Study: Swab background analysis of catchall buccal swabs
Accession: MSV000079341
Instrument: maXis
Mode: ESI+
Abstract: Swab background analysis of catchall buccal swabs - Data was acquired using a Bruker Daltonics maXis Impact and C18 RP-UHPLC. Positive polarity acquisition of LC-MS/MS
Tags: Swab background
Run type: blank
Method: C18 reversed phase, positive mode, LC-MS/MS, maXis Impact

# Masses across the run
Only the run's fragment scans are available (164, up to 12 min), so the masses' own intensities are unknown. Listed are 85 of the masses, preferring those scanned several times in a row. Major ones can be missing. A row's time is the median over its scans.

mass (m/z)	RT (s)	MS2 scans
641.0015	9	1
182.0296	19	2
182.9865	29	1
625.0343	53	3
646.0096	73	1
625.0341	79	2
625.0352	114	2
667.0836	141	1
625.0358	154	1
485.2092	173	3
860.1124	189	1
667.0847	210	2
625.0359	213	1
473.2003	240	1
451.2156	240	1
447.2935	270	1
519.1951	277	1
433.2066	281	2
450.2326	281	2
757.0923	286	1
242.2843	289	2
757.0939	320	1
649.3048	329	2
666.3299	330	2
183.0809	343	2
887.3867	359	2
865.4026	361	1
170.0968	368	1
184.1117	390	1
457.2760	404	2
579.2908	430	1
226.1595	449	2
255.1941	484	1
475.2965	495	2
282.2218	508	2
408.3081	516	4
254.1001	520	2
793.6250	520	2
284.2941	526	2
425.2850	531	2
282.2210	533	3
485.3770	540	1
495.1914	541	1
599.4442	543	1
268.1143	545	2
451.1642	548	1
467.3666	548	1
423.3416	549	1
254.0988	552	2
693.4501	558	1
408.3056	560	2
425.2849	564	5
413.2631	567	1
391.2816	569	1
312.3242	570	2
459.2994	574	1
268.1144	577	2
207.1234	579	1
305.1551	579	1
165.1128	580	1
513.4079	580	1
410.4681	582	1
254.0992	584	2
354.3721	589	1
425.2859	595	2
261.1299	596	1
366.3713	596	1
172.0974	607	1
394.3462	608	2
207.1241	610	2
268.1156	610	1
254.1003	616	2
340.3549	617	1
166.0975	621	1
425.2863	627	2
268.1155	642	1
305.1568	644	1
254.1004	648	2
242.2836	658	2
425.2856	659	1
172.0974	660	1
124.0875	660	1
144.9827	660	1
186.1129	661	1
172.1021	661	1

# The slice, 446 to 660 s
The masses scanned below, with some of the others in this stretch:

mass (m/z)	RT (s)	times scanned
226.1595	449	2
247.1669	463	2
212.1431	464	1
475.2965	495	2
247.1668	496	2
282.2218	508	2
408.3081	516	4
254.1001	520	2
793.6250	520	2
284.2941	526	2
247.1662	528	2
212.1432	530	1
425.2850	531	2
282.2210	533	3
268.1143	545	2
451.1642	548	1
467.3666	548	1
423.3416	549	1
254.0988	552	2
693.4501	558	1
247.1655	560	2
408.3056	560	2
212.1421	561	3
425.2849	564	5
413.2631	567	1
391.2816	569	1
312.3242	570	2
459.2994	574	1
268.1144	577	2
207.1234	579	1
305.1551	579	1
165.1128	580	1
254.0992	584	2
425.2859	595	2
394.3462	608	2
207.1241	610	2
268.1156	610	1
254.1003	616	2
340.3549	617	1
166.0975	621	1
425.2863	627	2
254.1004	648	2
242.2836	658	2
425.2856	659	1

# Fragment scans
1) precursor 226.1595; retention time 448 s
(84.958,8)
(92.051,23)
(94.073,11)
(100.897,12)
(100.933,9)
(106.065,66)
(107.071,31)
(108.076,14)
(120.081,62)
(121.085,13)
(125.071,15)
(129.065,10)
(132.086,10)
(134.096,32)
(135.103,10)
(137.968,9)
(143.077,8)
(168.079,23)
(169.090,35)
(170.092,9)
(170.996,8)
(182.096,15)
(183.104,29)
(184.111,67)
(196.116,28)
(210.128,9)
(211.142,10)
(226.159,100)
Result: Composition C16H20N+; not identified further. Estimated probability 1.00.
Peak assignments: 92.051 = C6H6N+; 106.065 = C7H8N+; 120.081 = C8H10N+; 134.096 = C9H12N+; 182.096 = C13H12N+; 184.111 = C13H14N+; 210.128 = C15H16N+; 226.159 = C16H20N+ (precursor)

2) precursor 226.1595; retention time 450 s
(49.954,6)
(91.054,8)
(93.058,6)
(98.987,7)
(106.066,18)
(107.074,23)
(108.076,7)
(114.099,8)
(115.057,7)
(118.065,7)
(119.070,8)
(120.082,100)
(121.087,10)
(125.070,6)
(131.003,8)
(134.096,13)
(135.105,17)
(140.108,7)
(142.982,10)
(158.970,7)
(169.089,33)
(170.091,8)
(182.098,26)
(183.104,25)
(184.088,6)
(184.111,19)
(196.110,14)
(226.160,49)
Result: Composition C16H20N+; not identified further. Estimated probability 1.00.
Peak assignments: 91.054 = C7H7+; 106.066 = C7H8N+; 118.065 = C8H8N+; 120.082 = C8H10N+; 134.096 = C9H12N+; 182.098 = C13H12N+; 184.111 = C13H14N+; 196.110 = C14H14N+; 226.160 = C16H20N+ (precursor)

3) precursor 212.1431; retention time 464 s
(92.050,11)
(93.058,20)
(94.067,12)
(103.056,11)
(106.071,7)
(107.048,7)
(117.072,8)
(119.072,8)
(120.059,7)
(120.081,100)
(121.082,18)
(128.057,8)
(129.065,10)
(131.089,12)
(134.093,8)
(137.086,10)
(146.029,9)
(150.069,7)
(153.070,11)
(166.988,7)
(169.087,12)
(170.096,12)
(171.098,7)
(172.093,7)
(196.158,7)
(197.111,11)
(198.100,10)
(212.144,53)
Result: Ion C15H18N+, likely [M+H]+ of C15H17N; structure open. Estimated probability 0.84.
Structure candidates for C15H17N [M+H]+, most likely first: 0.19 N-phenyl-4-propan-2-ylaniline, CC(C)c1ccc(Nc2ccccc2)cc1; 0.81 not listed
Peak assignments: 92.050 = C6H6N+; 103.056 = C8H7+; 117.072 = C9H9+; 120.081 = C8H10N+; 153.070 = C12H9+; 170.096 = C12H12N+; 212.144 = C15H18N+ (precursor)

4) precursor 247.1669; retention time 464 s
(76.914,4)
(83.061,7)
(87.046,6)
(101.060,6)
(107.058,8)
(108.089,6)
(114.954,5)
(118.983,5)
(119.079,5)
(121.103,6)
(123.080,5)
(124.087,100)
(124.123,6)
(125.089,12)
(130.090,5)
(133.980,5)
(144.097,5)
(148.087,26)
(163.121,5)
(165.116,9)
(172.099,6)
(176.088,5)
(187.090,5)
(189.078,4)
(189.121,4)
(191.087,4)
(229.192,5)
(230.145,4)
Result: Ion formula probably C16H23O2+. A better scan would help confirm this. Estimated probability 0.87.
Peak assignments: 87.046 = C4H7O2+; 101.060 = C5H9O2+; 121.103 = C9H13+; 123.080 = C8H11O+

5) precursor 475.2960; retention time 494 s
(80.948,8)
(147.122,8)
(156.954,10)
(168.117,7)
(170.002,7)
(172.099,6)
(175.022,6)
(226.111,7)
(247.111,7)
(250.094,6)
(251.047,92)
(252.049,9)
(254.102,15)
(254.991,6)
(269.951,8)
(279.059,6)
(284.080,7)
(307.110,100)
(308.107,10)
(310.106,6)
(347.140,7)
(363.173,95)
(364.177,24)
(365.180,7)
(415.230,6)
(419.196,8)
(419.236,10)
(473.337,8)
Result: Ion C28H44O4P+, likely [M+H]+ of C28H43O4P; structure open. Estimated probability 0.85. Likely class: Organic phosphoric acids and derivatives.
Peak assignments: 307.110 = C16H20O4P+; 347.140 = C19H24O4P+; 363.173 = C20H28O4P+; 419.236 = C24H36O4P+

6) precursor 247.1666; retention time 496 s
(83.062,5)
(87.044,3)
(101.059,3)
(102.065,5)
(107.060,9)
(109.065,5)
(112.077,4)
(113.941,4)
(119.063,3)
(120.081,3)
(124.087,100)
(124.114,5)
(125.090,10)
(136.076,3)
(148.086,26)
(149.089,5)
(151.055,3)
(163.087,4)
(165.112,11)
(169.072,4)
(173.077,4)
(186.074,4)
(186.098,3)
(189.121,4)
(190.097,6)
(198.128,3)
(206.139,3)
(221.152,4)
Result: Ion formula probably C12H19N6+. Estimated probability 0.74.
Peak assignments: 83.062 = C4H7N2+; 107.060 = C6H7N2+; 124.087 = C6H10N3+; 148.086 = C8H10N3+; 165.112 = C8H13N4+

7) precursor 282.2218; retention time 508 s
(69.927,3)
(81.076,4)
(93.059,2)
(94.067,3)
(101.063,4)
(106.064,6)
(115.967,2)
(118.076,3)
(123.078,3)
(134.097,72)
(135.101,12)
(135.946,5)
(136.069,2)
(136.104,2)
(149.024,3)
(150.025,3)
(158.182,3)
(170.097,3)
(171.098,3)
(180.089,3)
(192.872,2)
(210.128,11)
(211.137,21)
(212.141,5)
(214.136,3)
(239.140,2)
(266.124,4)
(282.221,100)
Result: [M+H]+ of C20H27N; best candidate, uncertain: DBDPA, CC(C)(C)c1ccc(Nc2ccc(C(C)(C)C)cc2)cc1. Estimated probability 0.52. Likely class: Benzene and substituted derivatives.
Structure candidates for C20H27N [M+H]+, most likely first: 0.52 DBDPA, CC(C)(C)c1ccc(Nc2ccc(C(C)(C)C)cc2)cc1; 0.13 N-phenyl-4-(2,4,4-trimethylpentan-2-yl)aniline, CC(C)(C)CC(C)(C)c1ccc(Nc2ccccc2)cc1; 0.35 not listed
Peak assignments: 106.064 = C7H8N+; 134.097 = C9H12N+; 170.097 = C12H12N+; 210.128 = C15H16N+; 282.221 = C20H28N+ (precursor)

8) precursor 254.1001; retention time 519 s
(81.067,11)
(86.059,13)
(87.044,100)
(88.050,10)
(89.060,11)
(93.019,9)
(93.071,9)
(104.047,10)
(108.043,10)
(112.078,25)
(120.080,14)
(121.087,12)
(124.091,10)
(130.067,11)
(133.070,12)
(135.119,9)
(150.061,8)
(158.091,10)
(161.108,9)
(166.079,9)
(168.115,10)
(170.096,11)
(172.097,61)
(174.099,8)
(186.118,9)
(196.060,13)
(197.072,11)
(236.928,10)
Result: Precursor loses C6H10O4 to 108.043. By mass alone: 93.071 C7H9+, 89.060 C4H9O2+, 87.044 C4H7O2+, 86.059 C4H8NO+. Tentative formulas, best first: C12H16NO5+ 0.23.

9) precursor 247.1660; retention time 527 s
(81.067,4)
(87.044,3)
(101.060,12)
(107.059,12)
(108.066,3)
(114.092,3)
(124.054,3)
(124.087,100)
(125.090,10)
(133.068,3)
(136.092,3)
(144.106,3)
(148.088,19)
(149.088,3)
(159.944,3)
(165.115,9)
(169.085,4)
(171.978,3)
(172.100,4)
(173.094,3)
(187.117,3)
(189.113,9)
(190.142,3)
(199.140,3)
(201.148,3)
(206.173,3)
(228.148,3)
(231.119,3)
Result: Ion formula probably C16H23O2+. A better scan would help confirm this. Estimated probability 0.83.
Peak assignments: 101.060 = C5H9O2+

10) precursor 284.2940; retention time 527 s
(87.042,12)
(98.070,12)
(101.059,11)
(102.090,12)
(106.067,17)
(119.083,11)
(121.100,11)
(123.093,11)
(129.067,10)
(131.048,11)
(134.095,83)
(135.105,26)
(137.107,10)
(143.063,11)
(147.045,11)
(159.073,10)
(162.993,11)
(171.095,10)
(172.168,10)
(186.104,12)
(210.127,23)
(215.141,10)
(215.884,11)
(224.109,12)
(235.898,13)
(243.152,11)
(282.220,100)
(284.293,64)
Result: Ion formula probably C18H38NO+. A better scan would help confirm this. Much of the strong signal is not assigned to this ion.

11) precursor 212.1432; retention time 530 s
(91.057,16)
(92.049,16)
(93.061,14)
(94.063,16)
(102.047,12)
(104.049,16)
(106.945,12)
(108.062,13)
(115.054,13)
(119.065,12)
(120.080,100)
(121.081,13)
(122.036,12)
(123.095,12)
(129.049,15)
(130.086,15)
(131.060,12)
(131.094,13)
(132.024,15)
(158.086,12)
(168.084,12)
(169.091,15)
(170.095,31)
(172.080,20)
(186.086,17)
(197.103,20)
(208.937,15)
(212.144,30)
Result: Ion C15H18N+, likely [M+H]+ of C15H17N; structure open. Much of the strong signal is not assigned to this ion.

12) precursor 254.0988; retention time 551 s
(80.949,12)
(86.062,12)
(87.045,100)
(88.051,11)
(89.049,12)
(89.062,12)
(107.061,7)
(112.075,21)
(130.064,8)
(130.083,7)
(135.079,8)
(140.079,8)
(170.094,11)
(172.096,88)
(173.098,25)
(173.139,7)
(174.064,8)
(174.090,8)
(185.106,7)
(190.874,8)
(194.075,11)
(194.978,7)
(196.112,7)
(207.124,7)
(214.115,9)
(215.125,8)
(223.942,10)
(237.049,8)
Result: By mass alone: 89.062 C4H9O2+, 87.045 C4H7O2+. Tentative formulas, best first: C10H15F3NO3+ 0.09.

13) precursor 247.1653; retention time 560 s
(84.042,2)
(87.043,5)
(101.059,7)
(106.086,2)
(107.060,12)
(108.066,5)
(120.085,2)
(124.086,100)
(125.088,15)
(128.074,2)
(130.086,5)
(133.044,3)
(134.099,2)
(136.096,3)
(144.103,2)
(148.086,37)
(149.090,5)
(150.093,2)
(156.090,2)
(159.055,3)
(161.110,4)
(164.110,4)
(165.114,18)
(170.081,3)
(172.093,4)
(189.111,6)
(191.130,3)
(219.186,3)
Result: Ion formula probably C12H19N6+. Estimated probability 0.74.
Peak assignments: 107.060 = C6H7N2+; 124.086 = C6H10N3+; 148.086 = C8H10N3+; 165.114 = C8H13N4+

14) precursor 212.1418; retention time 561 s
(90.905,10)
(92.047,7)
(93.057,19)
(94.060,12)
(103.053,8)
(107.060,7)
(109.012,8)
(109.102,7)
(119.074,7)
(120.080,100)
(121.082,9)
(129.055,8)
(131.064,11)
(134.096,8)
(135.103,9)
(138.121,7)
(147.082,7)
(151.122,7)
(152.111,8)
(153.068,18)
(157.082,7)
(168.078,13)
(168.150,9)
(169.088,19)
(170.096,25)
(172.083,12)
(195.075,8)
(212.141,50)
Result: Precursor loses C3H6 to 170.096, C3H9N to 153.068. Tentative formulas, best first: C15H18N+ 0.75. Top candidate: [M+H]+ of C15H17N. Assuming C15H18N+: fragments: 170.096 C12H12N+, 134.096 C9H12N+, 120.080 C8H10N+, 109.102 C8H13+, 103.053 C8H7+.

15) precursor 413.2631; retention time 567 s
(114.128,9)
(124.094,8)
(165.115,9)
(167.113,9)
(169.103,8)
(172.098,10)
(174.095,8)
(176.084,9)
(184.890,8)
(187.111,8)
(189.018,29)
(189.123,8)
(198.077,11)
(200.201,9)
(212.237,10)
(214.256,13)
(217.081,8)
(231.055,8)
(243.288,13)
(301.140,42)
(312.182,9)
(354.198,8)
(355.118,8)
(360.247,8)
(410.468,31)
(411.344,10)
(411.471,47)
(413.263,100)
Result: Composition C24H38NaO4+; not identified further. Another ion of the same compound would help confirm this.

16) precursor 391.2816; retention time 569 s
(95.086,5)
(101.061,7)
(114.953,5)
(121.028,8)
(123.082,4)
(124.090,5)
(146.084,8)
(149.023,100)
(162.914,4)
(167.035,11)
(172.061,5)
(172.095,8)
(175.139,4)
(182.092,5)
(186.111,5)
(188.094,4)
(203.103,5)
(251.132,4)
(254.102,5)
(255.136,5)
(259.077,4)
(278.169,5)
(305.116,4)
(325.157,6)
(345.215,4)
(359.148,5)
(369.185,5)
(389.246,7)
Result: Ion C24H39O4+, likely [M+H]+ of C24H38O4; structure open. Estimated probability 0.90.
Peak assignments: 95.086 = C7H11+; 101.061 = C5H9O2+; 121.028 = C7H5O2+; 123.082 = C8H11O+; 149.023 = C8H5O3+; 167.035 = C8H7O4+

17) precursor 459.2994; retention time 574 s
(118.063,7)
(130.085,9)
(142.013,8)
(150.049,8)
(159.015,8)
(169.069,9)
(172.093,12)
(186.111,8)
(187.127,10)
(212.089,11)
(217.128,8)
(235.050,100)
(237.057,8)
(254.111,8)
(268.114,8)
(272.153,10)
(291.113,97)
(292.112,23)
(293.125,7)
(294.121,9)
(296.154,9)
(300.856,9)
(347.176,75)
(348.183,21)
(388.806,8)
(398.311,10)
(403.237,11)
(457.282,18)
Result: Ion formula probably C28H40N2NaO2+. Estimated probability 0.56.
Peak assignments: 118.063 = C6H9NNa+; 130.085 = C6H12NO2+; 291.113 = C16H16N2NaO2+; 293.125 = C16H18N2NaO2+; 347.176 = C20H24N2NaO2+; 403.237 = C24H32N2NaO2+

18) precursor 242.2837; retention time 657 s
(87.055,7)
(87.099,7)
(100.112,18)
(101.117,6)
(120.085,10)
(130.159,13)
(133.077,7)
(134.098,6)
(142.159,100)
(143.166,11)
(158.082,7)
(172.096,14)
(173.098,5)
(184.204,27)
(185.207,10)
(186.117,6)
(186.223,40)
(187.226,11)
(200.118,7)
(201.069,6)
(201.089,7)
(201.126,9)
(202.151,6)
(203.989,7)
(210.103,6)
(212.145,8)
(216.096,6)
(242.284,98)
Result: Composition C16H36N+; not identified further. Estimated probability 0.99.
Peak assignments: 100.112 = C6H14N+; 130.159 = C8H20N+; 142.159 = C9H20N+; 186.223 = C12H28N+; 242.284 = C16H36N+ (precursor)

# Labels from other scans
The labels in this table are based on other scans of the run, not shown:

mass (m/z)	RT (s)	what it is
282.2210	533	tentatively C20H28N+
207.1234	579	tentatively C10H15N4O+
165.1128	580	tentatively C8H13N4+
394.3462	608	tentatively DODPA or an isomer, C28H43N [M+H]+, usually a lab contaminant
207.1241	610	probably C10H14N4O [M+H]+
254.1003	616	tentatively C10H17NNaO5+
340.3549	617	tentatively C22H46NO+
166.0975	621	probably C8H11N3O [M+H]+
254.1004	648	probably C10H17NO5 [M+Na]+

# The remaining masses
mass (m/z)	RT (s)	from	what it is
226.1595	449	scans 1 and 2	C16H20N+
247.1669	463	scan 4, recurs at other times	tentatively C16H23O2+ (perhaps background, or a peak's tail)
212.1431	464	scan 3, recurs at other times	probably C15H17N [M+H]+ (perhaps background, or a peak's tail)
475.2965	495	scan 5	probably C28H43O4P [M+H]+
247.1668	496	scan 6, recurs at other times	tentatively C12H19N6+ (perhaps background, or a peak's tail)
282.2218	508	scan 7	tentatively DBDPA, C20H27N [M+H]+, usually a lab contaminant
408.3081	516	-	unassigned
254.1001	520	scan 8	unassigned
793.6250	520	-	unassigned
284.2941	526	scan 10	tentatively C18H38NO+ (the spectrum may be mixed)
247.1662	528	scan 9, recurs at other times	tentatively C16H23O2+ (perhaps background, or a peak's tail)
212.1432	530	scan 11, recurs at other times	probably C15H17N [M+H]+ (the spectrum may be mixed) (perhaps background, or a peak's tail)
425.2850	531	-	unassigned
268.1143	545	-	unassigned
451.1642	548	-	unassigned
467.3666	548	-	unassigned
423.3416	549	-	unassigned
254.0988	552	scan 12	unassigned
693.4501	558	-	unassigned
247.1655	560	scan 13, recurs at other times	tentatively C12H19N6+ (perhaps background, or a peak's tail)
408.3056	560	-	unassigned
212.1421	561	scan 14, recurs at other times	unassigned (perhaps background, or a peak's tail)
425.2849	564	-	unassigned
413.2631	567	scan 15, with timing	probably [M+Na]+ of the molecule that gives 391.2816 (C24H38O4)
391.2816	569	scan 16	probably C24H38O4 [M+H]+
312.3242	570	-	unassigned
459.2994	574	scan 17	tentatively C28H40N2NaO2+
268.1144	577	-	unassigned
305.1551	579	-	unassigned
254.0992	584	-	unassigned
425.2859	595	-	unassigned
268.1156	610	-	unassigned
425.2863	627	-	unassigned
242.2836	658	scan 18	C16H36N+
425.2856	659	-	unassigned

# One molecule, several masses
- At 569 s, 2 masses probably come from one molecule, C24H38O4: 391.2816 [M+H]+ and 413.2631 [M+Na]+.